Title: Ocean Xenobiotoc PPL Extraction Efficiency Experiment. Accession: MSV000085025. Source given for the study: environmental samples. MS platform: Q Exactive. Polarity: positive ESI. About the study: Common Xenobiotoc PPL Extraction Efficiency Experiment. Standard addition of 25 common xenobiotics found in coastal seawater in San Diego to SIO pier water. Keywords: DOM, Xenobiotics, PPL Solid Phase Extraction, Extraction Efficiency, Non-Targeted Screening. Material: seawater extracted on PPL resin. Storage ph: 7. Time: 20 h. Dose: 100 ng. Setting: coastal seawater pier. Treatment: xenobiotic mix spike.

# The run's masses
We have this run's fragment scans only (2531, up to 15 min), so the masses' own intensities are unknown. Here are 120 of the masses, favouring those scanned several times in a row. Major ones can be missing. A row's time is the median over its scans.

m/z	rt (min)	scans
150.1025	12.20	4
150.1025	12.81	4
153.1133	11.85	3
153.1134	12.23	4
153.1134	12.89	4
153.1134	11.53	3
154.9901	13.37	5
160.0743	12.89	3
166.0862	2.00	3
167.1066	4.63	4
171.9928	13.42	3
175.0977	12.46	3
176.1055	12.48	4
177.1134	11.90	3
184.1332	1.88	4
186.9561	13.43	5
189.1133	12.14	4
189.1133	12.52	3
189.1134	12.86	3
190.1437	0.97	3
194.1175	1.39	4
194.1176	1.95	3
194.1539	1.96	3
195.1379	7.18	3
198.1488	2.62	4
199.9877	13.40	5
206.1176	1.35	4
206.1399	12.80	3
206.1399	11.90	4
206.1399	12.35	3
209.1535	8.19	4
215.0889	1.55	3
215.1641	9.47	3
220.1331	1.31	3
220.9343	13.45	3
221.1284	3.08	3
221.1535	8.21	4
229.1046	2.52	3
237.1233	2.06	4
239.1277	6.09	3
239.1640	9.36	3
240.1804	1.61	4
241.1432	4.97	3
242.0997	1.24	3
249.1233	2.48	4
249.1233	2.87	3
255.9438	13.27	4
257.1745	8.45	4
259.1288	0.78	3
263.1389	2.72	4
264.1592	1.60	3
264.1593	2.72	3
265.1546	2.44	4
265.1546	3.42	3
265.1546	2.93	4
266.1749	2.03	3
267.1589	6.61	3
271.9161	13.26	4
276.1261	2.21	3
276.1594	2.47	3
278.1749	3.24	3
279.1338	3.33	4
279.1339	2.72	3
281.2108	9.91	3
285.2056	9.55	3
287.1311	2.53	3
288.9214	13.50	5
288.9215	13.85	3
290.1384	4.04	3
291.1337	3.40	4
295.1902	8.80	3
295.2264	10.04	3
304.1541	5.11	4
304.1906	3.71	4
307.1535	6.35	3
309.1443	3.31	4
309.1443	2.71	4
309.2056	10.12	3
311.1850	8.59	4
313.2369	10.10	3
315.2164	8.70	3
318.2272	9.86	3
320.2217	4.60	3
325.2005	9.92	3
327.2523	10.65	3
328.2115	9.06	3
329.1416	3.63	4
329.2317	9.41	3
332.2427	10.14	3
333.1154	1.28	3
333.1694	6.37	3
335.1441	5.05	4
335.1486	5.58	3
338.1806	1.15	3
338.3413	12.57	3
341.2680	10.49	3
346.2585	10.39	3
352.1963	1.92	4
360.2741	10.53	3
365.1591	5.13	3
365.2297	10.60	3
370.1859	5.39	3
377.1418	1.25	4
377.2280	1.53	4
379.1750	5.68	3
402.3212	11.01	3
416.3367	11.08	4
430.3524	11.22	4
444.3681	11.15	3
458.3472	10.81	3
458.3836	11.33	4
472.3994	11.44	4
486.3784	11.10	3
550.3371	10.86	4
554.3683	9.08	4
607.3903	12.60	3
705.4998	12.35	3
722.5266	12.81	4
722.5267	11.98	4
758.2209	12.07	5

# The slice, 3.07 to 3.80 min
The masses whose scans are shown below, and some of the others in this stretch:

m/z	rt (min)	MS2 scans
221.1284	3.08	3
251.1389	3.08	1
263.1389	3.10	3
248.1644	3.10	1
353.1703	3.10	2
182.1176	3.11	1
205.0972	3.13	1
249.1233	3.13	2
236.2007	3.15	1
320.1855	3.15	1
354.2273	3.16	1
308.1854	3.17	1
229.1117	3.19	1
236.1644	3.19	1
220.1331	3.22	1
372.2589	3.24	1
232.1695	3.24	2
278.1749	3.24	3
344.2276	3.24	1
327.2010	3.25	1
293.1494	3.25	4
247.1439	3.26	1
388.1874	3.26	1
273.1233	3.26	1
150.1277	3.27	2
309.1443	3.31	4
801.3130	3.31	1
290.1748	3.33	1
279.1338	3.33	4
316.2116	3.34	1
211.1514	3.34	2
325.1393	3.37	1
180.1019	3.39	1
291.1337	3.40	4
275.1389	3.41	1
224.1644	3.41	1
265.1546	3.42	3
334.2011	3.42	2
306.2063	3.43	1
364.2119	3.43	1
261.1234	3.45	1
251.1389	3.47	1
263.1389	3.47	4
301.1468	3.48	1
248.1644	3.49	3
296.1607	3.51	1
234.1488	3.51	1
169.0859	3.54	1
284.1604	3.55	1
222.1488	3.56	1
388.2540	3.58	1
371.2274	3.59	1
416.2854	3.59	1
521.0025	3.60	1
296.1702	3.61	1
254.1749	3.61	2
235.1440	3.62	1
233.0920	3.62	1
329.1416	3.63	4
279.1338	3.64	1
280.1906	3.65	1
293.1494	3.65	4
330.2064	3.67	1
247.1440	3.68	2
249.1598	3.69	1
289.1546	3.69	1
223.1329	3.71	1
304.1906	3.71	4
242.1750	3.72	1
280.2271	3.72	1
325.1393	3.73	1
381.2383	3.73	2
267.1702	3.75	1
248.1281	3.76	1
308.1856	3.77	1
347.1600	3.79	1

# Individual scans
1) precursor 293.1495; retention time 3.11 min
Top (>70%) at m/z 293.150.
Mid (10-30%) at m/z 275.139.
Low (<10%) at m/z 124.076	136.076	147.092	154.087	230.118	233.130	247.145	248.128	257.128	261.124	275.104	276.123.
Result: The ion is C15H21N2O4+.
Possible structures for C15H20N2O4 [M+H]+ (probability): Bripiodionen, CC(C)C1OC(=C2C(=O)C(CC(N)=O)N=C2O)C=CC1C: 0.08; Epiderstatin, CC1CC(C)C(O)=NC1=CC(=O)CC1CC(=O)N=C(O)C1: 0.04; other: 0.88
Assigned peaks: 124.076 C7H10NO+; 136.076 C8H10NO+; 147.092 C9H11N2+; 154.087 C8H12NO2+; 230.118 C14H16NO2+ (CH5NO2 lost); 247.145 C14H19N2O2+ (CH2O2 lost); 261.124 C14H17N2O3+ (CH4O lost); 275.139 C15H19N2O3+ (H2O lost); 276.123 C15H18NO4+ (NH3 lost); 293.150 C15H21N2O4+ (precursor)

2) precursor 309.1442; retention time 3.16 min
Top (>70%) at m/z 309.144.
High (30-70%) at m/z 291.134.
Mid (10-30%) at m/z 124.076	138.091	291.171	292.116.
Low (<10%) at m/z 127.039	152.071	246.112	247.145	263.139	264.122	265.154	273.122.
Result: The ion is C15H21N2O5+.
Assigned peaks: 124.076 C7H10NO+; 127.039 C6H7O3+; 138.091 C8H12NO+; 152.071 C8H10NO2+; 247.145 C14H19N2O2+ (CH2O3 lost); 291.134 C15H19N2O4+ (H2O lost); 309.144 C15H21N2O5+ (precursor)

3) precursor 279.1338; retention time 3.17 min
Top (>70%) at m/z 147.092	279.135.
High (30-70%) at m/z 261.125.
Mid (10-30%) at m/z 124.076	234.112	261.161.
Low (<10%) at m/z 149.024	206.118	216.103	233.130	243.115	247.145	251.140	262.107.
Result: Likely formula C14H18N2O4 ([M+H]+, ion C14H19N2O4+). Class: Nucleoside and nucleotide analogues.
Possible structures for C14H18N2O4 [M+H]+ (probability): alpha-ribazole, Cc1cc2ncn(C3OC(CO)C(O)C3O)c2cc1C: 0.46; other: 0.54
Assigned peaks: 124.076 C7H10NO+; 147.092 C9H11N2+; 149.024 C8H5O3+; 206.118 C12H16NO2+ (C2H3NO2 lost); 216.103 C13H14NO2+ (CH5NO2 lost); 234.112 C13H16NO3+ (CH3NO lost); 251.140 C13H19N2O3+ (CO lost); 261.125 C14H17N2O3+ (H2O lost); 279.135 C14H19N2O4+ (precursor)

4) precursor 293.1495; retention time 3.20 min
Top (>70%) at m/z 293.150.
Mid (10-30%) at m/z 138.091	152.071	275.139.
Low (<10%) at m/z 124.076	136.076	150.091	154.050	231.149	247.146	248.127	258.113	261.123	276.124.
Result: Likely formula C15H20N2O4 ([M+H]+, ion C15H21N2O4+).
Possible structures for C15H20N2O4 [M+H]+ (probability): Epiderstatin, CC1CC(C)C(O)=NC1=CC(=O)CC1CC(=O)N=C(O)C1: 0.11; Bripiodionen, CC(C)C1OC(=C2C(=O)C(CC(N)=O)N=C2O)C=CC1C: 0.06; other: 0.83
Assigned peaks: 124.076 C7H10NO+; 136.076 C8H10NO+; 138.091 C8H12NO+; 150.091 C9H12NO+; 152.071 C8H10NO2+; 154.050 C7H8NO3+; 231.149 C14H19N2O+ (CH2O3 lost); 258.113 C15H16NO3+ (H2O + NH3 lost); 275.139 C15H19N2O3+ (H2O lost); 276.124 C15H18NO4+ (NH3 lost); 293.150 C15H21N2O4+ (precursor)

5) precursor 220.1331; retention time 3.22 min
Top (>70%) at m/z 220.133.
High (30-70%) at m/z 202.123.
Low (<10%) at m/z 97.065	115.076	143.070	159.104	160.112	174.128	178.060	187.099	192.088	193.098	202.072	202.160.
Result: Likely formula C13H17NO2 ([M+H]+, ion C13H18NO2+).
Assigned peaks: 97.065 C6H9O+; 115.076 C6H11O2+; 160.112 C11H14N+ (C2H4O2 lost); 174.128 C12H16N+ (CH2O2 lost); 202.123 C13H16NO+ (H2O lost); 220.133 C13H18NO2+ (precursor)

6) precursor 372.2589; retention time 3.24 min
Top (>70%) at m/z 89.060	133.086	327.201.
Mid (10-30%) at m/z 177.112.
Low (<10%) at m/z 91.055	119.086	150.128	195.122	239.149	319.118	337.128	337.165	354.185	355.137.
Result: Likely formula C16H34O8 ([M+NH4]+, ion C16H38NO8+). Class: Organooxygen compounds.
Possible structures for C16H34O8 [M+NH4]+ (probability): CCOCCOCCOCCOCCOCCOCCOCCO: 0.20; other: 0.80
Assigned peaks: 89.060 C4H9O2+; 91.055 C7H7+; 119.086 C9H11+; 150.128 C10H16N+; 177.112 C8H17O4+; 239.149 C10H23O6+; 327.201 C14H31O8+ (C2H7N lost)

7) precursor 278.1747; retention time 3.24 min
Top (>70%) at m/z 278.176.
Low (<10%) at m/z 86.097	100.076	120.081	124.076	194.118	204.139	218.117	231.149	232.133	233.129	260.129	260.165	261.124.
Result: The ion is C16H24NO3+.
Assigned peaks: 86.097 C5H12N+; 100.076 C5H10NO+; 120.081 C8H10N+; 124.076 C7H10NO+; 194.118 C11H16NO2+ (C5H8O lost); 204.139 C13H18NO+ (C3H6O2 lost); 218.117 C13H16NO2+ (C3H8O lost); 232.133 C14H18NO2+ (C2H6O lost); 260.165 C16H22NO2+ (H2O lost); 278.176 C16H24NO3+ (precursor)

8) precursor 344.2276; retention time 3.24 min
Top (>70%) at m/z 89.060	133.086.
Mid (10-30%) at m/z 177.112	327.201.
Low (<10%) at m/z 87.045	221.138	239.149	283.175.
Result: C14H30O8, seen as [M+NH4]+; assigned to heptaethylene glycol, OCCOCCOCCOCCOCCOCCOCCO. Class: Organooxygen compounds.
Possible structures for C14H30O8 [M+NH4]+ (probability): heptaethylene glycol, OCCOCCOCCOCCOCCOCCOCCO: 0.96; other: 0.04
Assigned peaks: 89.060 C4H9O2+; 177.112 C8H17O4+

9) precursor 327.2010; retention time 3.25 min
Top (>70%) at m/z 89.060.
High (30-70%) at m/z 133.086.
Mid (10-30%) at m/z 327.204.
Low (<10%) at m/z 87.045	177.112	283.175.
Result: Comes out with scan 8, and together they fit one molecule, C14H30O8, as [M+NH4]+ there and [M+H]+ here. The ion is then C14H31O8+.
Assigned peaks: 89.060 C4H9O2+; 177.112 C8H17O4+; 327.204 C14H31O8+ (precursor)

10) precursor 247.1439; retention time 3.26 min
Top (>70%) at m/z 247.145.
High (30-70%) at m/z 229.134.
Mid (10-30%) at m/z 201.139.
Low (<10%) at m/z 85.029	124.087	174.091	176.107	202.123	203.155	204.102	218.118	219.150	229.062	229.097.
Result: The ion is C14H19N2O2+.
Assigned peaks: 85.029 C4H5O2+; 174.091 C11H12NO+ (C3H7NO lost); 176.107 C11H14NO+ (C3H5NO lost); 201.139 C13H17N2+ (CH2O2 lost); 202.123 C13H16NO+ (CH3NO lost); 203.155 C13H19N2+ (CO2 lost); 204.102 C12H14NO2+ (C2H5N lost); 218.118 C13H16NO2+ (CH3N lost); 219.150 C13H19N2O+ (CO lost); 229.134 C14H17N2O+ (H2O lost); 247.145 C14H19N2O2+ (precursor)

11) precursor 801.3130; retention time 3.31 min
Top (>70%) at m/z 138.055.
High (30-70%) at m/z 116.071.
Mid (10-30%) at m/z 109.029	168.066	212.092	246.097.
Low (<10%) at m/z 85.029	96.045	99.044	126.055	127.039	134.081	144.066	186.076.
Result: Tentative composition C32H53N2O21+.
Assigned peaks: 85.029 C4H5O2+; 96.045 C5H6NO+; 99.044 C5H7O2+; 109.029 C6H5O2+; 116.071 C5H10NO2+; 126.055 C6H8NO2+; 127.039 C6H7O3+; 134.081 C5H12NO3+; 138.055 C7H8NO2+; 144.066 C6H10NO3+; 168.066 C8H10NO3+; 186.076 C8H12NO4+; 212.092 C10H14NO4+; 246.097 C10H16NO6+

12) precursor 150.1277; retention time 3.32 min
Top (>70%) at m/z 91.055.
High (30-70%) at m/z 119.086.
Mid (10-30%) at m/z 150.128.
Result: The ion is C10H16N+. Class: Benzene and substituted derivatives.
Assigned peaks: 91.055 C7H7+ (C3H9N lost); 119.086 C9H11+ (CH5N lost); 150.128 C10H16N+ (precursor)

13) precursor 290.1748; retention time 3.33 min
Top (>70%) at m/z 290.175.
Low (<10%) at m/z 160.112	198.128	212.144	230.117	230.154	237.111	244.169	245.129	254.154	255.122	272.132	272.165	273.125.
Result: The ion is C17H24NO3+.
Assigned peaks: 160.112 C11H14N+; 198.128 C14H16N+ (C3H8O3 lost); 212.144 C15H18N+ (C2H6O3 lost); 230.117 C14H16NO2+ (C3H8O lost); 230.154 C15H20NO+ (C2H4O2 lost); 254.154 C17H20NO+ (2 H2O lost); 272.165 C17H22NO2+ (H2O lost); 290.175 C17H24NO3+ (precursor)

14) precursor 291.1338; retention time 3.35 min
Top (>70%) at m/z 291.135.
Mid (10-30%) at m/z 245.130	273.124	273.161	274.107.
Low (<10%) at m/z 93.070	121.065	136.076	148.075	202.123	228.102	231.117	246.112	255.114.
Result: The ion is C15H19N2O4+.
Assigned peaks: 93.070 C7H9+; 121.065 C8H9O+; 136.076 C8H10NO+; 148.075 C9H10NO+; 202.123 C13H16NO+ (C2H3NO3 lost); 228.102 C14H14NO2+ (CH5NO2 lost); 245.130 C14H17N2O2+ (CH2O2 lost); 246.112 C14H16NO3+ (CH3NO lost); 255.114 C15H15N2O2+ (2 H2O lost); 273.124 C15H17N2O3+ (H2O lost); 291.135 C15H19N2O4+ (precursor)

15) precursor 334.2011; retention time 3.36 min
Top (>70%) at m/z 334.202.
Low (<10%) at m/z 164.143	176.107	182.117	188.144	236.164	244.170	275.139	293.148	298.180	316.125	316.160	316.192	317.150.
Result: The ion is C19H28NO4+.
Possible structures for C19H27NO4 [M+H]+ (probability): Drotebanol, COc1ccc2c(c1OC)C13CCN(C)C(C2)C1(O)CCC(O)C3: 0.21; other: 0.79
Assigned peaks: 176.107 C11H14NO+; 182.117 C10H16NO2+; 188.144 C13H18N+; 236.164 C14H22NO2+ (C5H6O2 lost); 244.170 C16H22NO+ (C3H6O3 lost); 298.180 C19H24NO2+ (2 H2O lost); 316.192 C19H26NO3+ (H2O lost); 334.202 C19H28NO4+ (precursor)

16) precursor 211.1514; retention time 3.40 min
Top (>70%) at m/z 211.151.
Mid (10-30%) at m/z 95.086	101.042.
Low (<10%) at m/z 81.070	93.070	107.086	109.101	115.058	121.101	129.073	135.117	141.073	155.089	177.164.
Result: The ion is C13H23S+.
Assigned peaks: 81.070 C6H9+; 93.070 C7H9+; 95.086 C7H11+; 101.042 C5H9S+; 107.086 C8H11+; 109.101 C8H13+; 115.058 C6H11S+ (C7H12 lost); 129.073 C7H13S+ (C6H10 lost); 135.117 C10H15+ (C3H8S lost); 141.073 C8H13S+ (C5H10 lost); 155.089 C9H15S+ (C4H8 lost); 177.164 C13H21+ (H2S lost); 211.151 C13H23S+ (precursor)

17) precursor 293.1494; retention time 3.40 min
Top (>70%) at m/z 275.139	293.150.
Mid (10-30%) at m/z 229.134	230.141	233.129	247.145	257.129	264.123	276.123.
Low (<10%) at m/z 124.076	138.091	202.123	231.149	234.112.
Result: The ion is C15H21N2O4+.
Assigned peaks: 124.076 C7H10NO+; 138.091 C8H12NO+; 202.123 C13H16NO+ (C2H5NO3 lost); 229.134 C14H17N2O+ (CH2O2 + H2O lost); 230.141 C14H18N2O+•; 231.149 C14H19N2O+ (CH2O3 lost); 233.129 C13H17N2O2+ (C2H4O2 lost); 234.112 C13H16NO3+ (C2H5NO lost); 247.145 C14H19N2O2+ (CH2O2 lost); 257.129 C15H17N2O2+ (2 H2O lost); 264.123 C14H18NO4+ (CH3N lost); 275.139 C15H19N2O3+ (H2O lost); 276.123 C15H18NO4+ (NH3 lost); 293.150 C15H21N2O4+ (precursor)

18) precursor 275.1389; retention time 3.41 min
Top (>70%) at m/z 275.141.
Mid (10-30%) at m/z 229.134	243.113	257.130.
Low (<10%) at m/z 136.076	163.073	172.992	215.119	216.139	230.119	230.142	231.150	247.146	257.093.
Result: The ion is C15H19N2O3+.
Assigned peaks: 136.076 C8H10NO+; 215.119 C13H15N2O+ (C2H4O2 lost); 216.139 C14H18NO+ (CHNO2 lost); 229.134 C14H17N2O+ (CH2O2 lost); 230.119 C14H16NO2+ (CH3NO lost); 230.142 C14H18N2O+•; 231.150 C14H19N2O+ (CO2 lost); 243.113 C14H15N2O2+ (CH4O lost); 247.146 C14H19N2O2+ (CO lost); 257.130 C15H17N2O2+ (H2O lost); 275.141 C15H19N2O3+ (precursor)

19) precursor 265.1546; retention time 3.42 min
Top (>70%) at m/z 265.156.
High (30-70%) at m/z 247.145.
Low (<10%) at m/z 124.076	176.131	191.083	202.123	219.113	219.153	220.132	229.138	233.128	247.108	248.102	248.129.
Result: The ion is C14H21N2O3+.
Assigned peaks: 124.076 C7H10NO+; 176.131 C11H16N2+•; 202.123 C13H16NO+ (CH5NO2 lost); 219.113 C12H15N2O2+ (C2H6O lost); 247.145 C14H19N2O2+ (H2O lost); 248.129 C14H18NO3+ (NH3 lost); 265.156 C14H21N2O3+ (precursor)

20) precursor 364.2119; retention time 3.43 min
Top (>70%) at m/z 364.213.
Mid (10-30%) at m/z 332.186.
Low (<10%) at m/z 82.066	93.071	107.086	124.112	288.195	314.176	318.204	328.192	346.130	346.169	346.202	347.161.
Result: Likely formula C20H29NO5 ([M+H]+, ion C20H30NO5+).
Assigned peaks: 82.066 C5H8N+; 93.071 C7H9+; 107.086 C8H11+; 124.112 C8H14N+; 314.176 C19H24NO3+; 328.192 C20H26NO3+ (2 H2O lost); 332.186 C19H26NO4+ (CH4O lost); 346.202 C20H28NO4+ (H2O lost); 364.213 C20H30NO5+ (precursor)

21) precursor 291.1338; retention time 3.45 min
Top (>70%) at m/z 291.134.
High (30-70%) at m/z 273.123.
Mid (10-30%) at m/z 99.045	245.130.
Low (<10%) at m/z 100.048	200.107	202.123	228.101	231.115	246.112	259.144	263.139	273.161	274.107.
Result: The ion is C15H19N2O4+.
Assigned peaks: 99.045 C5H7O2+; 200.107 C13H14NO+ (C2H5NO3 lost); 202.123 C13H16NO+ (C2H3NO3 lost); 263.139 C14H19N2O3+ (CO lost); 273.123 C15H17N2O3+ (H2O lost); 291.134 C15H19N2O4+ (precursor)

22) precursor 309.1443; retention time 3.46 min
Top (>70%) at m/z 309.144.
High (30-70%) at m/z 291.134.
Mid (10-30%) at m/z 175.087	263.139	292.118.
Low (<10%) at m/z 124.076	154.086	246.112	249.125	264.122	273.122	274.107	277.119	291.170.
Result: The ion is C15H21N2O5+.
Assigned peaks: 124.076 C7H10NO+; 154.086 C8H12NO2+; 175.087 C10H11N2O+; 246.112 C14H16NO3+ (CH5NO2 lost); 263.139 C14H19N2O3+ (CH2O2 lost); 274.107 C15H16NO4+ (H2O + NH3 lost); 277.119 C14H17N2O4+ (CH4O lost); 291.134 C15H19N2O4+ (H2O lost); 292.118 C15H18NO5+ (NH3 lost); 309.144 C15H21N2O5+ (precursor)

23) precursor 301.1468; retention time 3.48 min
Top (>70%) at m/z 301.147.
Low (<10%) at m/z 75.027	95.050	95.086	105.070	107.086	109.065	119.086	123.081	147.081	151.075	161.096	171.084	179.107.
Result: Low-mass fragments fit 123.081 C8H11O+, 119.086 C9H11+, 109.065 C7H9O+, 107.086 C8H11+, 105.070 C8H9+, 95.086 C7H11+, 95.050 C6H7O+.

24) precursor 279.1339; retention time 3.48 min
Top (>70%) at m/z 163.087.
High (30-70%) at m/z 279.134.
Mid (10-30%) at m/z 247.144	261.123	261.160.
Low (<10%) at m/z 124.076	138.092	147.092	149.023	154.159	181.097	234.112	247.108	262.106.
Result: Tentative composition C14H19N2O4+.
Assigned peaks: 124.076 C7H10NO+; 138.092 C8H12NO+; 147.092 C9H11N2+; 149.023 C8H5O3+; 163.087 C9H11N2O+; 181.097 C9H13N2O2+ (C5H6O2 lost); 234.112 C13H16NO3+ (CH3NO lost); 247.108 C13H15N2O3+ (CH4O lost); 261.123 C14H17N2O3+ (H2O lost); 279.134 C14H19N2O4+ (precursor)

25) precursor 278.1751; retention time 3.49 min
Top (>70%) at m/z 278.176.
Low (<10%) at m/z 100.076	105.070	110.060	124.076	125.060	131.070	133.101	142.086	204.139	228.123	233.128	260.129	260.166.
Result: The ion is C16H24NO3+.
Assigned peaks: 100.076 C5H10NO+; 105.070 C8H9+; 110.060 C6H8NO+; 124.076 C7H10NO+; 125.060 C7H9O2+; 131.070 C6H11O3+; 142.086 C7H12NO2+; 204.139 C13H18NO+ (C3H6O2 lost); 260.166 C16H22NO2+ (H2O lost); 278.176 C16H24NO3+ (precursor)

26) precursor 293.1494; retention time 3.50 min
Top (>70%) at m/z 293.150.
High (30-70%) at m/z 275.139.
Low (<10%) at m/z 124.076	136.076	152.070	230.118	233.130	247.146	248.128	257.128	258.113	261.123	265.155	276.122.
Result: The ion is C15H21N2O4+.
Possible structures for C15H20N2O4 [M+H]+ (probability): Bripiodionen, CC(C)C1OC(=C2C(=O)C(CC(N)=O)N=C2O)C=CC1C: 0.08; Epiderstatin, CC1CC(C)C(O)=NC1=CC(=O)CC1CC(=O)N=C(O)C1: 0.04; other: 0.88
Assigned peaks: 124.076 C7H10NO+; 136.076 C8H10NO+; 152.070 C8H10NO2+; 230.118 C14H16NO2+ (CH5NO2 lost); 233.130 C13H17N2O2+ (C2H4O2 lost); 247.146 C14H19N2O2+ (CH2O2 lost); 248.128 C14H18NO3+ (CH3NO lost); 258.113 C15H16NO3+ (H2O + NH3 lost); 265.155 C14H21N2O3+ (CO lost); 275.139 C15H19N2O3+ (H2O lost); 293.150 C15H21N2O4+ (precursor)

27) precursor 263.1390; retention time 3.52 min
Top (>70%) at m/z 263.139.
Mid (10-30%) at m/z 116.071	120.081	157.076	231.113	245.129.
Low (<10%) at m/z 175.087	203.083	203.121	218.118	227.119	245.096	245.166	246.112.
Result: The ion is C14H19N2O3+.
Assigned peaks: 116.071 C5H10NO2+; 120.081 C8H10N+; 157.076 C10H9N2+; 175.087 C10H11N2O+ (C4H8O2 lost); 203.083 C11H11N2O2+ (C3H8O lost); 218.118 C13H16NO2+ (CH3NO lost); 227.119 C14H15N2O+ (2 H2O lost); 231.113 C13H15N2O2+ (CH4O lost); 245.129 C14H17N2O2+ (H2O lost); 246.112 C14H16NO3+ (NH3 lost); 263.139 C14H19N2O3+ (precursor)

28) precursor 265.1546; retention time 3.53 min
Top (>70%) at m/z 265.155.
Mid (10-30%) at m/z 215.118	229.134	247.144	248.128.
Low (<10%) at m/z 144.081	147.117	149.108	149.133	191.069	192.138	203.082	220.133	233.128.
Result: The ion is C14H21N2O3+.
Assigned peaks: 144.081 C10H10N+; 147.117 C11H15+; 149.108 C9H13N2+; 149.133 C11H17+; 192.138 C12H18NO+ (C2H3NO2 lost); 203.082 C11H11N2O2+; 215.118 C13H15N2O+; 220.133 C13H18NO2+ (CH3NO lost); 229.134 C14H17N2O+ (2 H2O lost); 233.128 C13H17N2O2+ (CH4O lost); 247.144 C14H19N2O2+ (H2O lost); 248.128 C14H18NO3+ (NH3 lost); 265.155 C14H21N2O3+ (precursor)

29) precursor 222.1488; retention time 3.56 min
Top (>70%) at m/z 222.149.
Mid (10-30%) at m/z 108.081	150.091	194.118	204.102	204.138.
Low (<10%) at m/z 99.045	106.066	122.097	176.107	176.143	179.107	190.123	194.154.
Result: The ion is C13H20NO2+.
Assigned peaks: 99.045 C5H7O2+; 106.066 C7H8N+; 108.081 C7H10N+; 122.097 C8H12N+; 150.091 C9H12NO+ (C4H8O lost); 176.107 C11H14NO+ (C2H6O lost); 176.143 C12H18N+ (CH2O2 lost); 179.107 C11H15O2+ (C2H5N lost); 190.123 C12H16NO+ (CH4O lost); 194.118 C11H16NO2+ (C2H4 lost); 194.154 C12H20NO+ (CO lost); 204.138 C13H18NO+ (H2O lost); 222.149 C13H20NO2+ (precursor)

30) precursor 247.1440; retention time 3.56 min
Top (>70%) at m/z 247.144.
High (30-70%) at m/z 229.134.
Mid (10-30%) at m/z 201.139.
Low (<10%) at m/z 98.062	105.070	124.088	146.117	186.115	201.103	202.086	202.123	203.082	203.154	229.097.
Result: The ion is C14H19N2O2+.
Assigned peaks: 201.139 C13H17N2+ (CH2O2 lost); 203.154 C13H19N2+ (CO2 lost); 229.134 C14H17N2O+ (H2O lost); 247.144 C14H19N2O2+ (precursor)

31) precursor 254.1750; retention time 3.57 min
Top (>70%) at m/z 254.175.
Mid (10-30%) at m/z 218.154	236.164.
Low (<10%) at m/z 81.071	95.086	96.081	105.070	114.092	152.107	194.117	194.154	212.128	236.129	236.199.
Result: Likely formula C14H23NO3 ([M+H]+, ion C14H24NO3+).
Assigned peaks: 81.071 C6H9+; 95.086 C7H11+; 96.081 C6H10N+; 105.070 C8H9+; 114.092 C6H12NO+; 152.107 C9H14NO+; 194.117 C11H16NO2+ (C3H8O lost); 194.154 C12H20NO+ (C2H4O2 lost); 212.128 C11H18NO3+ (C3H6 lost); 218.154 C14H20NO+ (2 H2O lost); 236.164 C14H22NO2+ (H2O lost); 254.175 C14H24NO3+ (precursor)

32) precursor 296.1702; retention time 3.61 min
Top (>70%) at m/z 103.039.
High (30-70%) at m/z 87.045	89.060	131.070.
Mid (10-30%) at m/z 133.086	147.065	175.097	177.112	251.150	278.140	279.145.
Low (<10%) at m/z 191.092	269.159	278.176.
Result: The ion is C12H26NO7+.
Assigned peaks: 87.045 C4H7O2+; 89.060 C4H9O2+; 103.039 C4H7O3+; 131.070 C6H11O3+; 147.065 C6H11O4+; 175.097 C8H15O4+; 177.112 C8H17O4+; 191.092 C8H15O5+; 251.150 C11H23O6+ (CH3NO lost); 269.159 C11H25O7+ (HCN lost); 279.145 C12H23O7+ (NH3 lost)

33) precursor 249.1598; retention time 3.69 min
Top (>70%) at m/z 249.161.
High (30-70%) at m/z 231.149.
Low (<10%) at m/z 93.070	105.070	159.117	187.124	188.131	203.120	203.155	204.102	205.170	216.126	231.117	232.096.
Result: The ion is C14H21N2O2+.
Assigned peaks: 93.070 C7H9+; 188.131 C12H16N2+•; 203.155 C13H19N2+ (CH2O2 lost); 204.102 C12H14NO2+ (C2H7N lost); 205.170 C13H21N2+ (CO2 lost); 231.149 C14H19N2O+ (H2O lost); 249.161 C14H21N2O2+ (precursor)

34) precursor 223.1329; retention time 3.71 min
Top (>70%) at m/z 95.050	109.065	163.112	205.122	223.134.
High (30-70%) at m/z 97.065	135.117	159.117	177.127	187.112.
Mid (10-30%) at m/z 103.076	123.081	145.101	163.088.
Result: The ion is C13H19O3+.
Assigned peaks: 95.050 C6H7O+; 97.065 C6H9O+; 103.076 C5H11O2+; 109.065 C7H9O+; 123.081 C8H11O+; 135.117 C10H15+ (C3H4O3 lost); 145.101 C11H13+ (C2H6O3 lost); 159.117 C12H15+ (CH2O2 + H2O lost); 163.112 C11H15O+ (C2H4O2 lost); 177.127 C12H17O+ (CH2O2 lost); 187.112 C13H15O+ (2 H2O lost); 205.122 C13H17O2+ (H2O lost); 223.134 C13H19O3+ (precursor)

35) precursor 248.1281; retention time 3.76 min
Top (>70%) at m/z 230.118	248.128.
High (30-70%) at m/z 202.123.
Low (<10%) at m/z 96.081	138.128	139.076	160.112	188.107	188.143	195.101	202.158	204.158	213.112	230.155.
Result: Likely formula C14H17NO3 ([M+H]+, ion C14H18NO3+).
Assigned peaks: 96.081 C6H10N+; 188.107 C12H14NO+ (C2H4O2 lost); 195.101 C11H15O3+ (C3H3N lost); 202.123 C13H16NO+ (CH2O2 lost); 230.118 C14H16NO2+ (H2O lost); 248.128 C14H18NO3+ (precursor)

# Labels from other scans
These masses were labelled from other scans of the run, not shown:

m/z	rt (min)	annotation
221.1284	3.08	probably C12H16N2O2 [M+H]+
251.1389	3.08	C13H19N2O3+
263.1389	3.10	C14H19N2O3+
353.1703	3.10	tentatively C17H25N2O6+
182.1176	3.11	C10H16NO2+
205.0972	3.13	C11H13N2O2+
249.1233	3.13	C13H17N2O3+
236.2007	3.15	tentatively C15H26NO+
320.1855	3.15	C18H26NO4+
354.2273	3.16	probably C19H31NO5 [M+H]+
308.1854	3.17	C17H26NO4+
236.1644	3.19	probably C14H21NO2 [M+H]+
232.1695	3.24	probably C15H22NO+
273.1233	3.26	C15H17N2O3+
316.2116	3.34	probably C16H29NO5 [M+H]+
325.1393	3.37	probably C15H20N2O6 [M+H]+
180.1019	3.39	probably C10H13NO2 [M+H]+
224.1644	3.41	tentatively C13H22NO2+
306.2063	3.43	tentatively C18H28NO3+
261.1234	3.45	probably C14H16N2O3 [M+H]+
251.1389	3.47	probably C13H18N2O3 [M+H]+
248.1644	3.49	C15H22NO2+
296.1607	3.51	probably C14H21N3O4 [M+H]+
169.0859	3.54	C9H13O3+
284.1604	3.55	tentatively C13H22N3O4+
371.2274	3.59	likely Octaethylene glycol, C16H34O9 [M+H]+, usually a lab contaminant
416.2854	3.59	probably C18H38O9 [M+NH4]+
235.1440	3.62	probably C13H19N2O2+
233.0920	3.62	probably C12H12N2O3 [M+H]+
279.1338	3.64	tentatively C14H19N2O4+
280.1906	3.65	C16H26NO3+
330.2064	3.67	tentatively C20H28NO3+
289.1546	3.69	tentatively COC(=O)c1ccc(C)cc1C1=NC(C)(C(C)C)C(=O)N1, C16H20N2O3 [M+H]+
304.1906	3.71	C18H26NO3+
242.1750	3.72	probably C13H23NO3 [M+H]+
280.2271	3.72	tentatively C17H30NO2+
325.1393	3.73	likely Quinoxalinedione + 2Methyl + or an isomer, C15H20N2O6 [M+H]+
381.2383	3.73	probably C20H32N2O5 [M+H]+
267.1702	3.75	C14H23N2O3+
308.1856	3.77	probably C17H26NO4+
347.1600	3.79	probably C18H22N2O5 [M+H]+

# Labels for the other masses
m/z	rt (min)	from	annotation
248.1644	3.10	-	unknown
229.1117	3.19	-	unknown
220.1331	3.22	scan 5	probably C13H17NO2 [M+H]+
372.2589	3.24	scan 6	probably C16H34O8 [M+NH4]+
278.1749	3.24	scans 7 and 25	C16H24NO3+
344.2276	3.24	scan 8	heptaethylene glycol, C14H30O8 [M+NH4]+, usually a lab contaminant
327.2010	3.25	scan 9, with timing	probably [M+H]+ of the molecule that gives 344.2276 (heptaethylene glycol), usually a lab contaminant
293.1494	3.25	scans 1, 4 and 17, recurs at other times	probably C15H20N2O4 [M+H]+ (perhaps background, or a peak's tail)
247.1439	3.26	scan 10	C14H19N2O2+
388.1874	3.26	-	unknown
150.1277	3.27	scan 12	C10H16N+
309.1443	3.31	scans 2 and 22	C15H21N2O5+
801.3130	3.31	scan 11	tentatively C32H53N2O21+
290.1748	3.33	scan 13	C17H24NO3+
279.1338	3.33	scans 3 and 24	probably C14H18N2O4 [M+H]+
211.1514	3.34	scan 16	C13H23S+
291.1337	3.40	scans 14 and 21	C15H19N2O4+
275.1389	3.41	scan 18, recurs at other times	C15H19N2O3+ (perhaps background, or a peak's tail)
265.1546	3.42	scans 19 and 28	C14H21N2O3+
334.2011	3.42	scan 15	C19H28NO4+
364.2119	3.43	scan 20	probably C20H29NO5 [M+H]+
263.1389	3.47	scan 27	C14H19N2O3+
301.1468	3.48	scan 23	unknown
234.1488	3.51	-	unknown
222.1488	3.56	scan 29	C13H20NO2+
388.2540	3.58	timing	probably [M+NH4]+ of the molecule that gives 371.2274 (likely Octaethylene glycol), usually a lab contaminant
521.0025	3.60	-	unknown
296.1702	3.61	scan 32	C12H26NO7+
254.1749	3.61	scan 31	probably C14H23NO3 [M+H]+
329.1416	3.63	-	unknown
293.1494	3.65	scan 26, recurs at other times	C15H21N2O4+ (perhaps background, or a peak's tail)
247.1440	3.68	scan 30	C14H19N2O2+
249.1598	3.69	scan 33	C14H21N2O2+
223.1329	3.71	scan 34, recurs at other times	C13H19O3+ (perhaps background, or a peak's tail)
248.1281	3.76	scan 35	probably C14H17NO3 [M+H]+

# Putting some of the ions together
- At 3.24 min, 2 masses probably come from one molecule, heptaethylene glycol (C14H30O8), usually a lab contaminant: 344.2276 [M+NH4]+ and 327.2010 [M+H]+.
- At 3.59 min, 2 masses probably come from one molecule, likely Octaethylene glycol (C16H34O9), usually a lab contaminant: 371.2274 [M+H]+ and 388.2540 [M+NH4]+.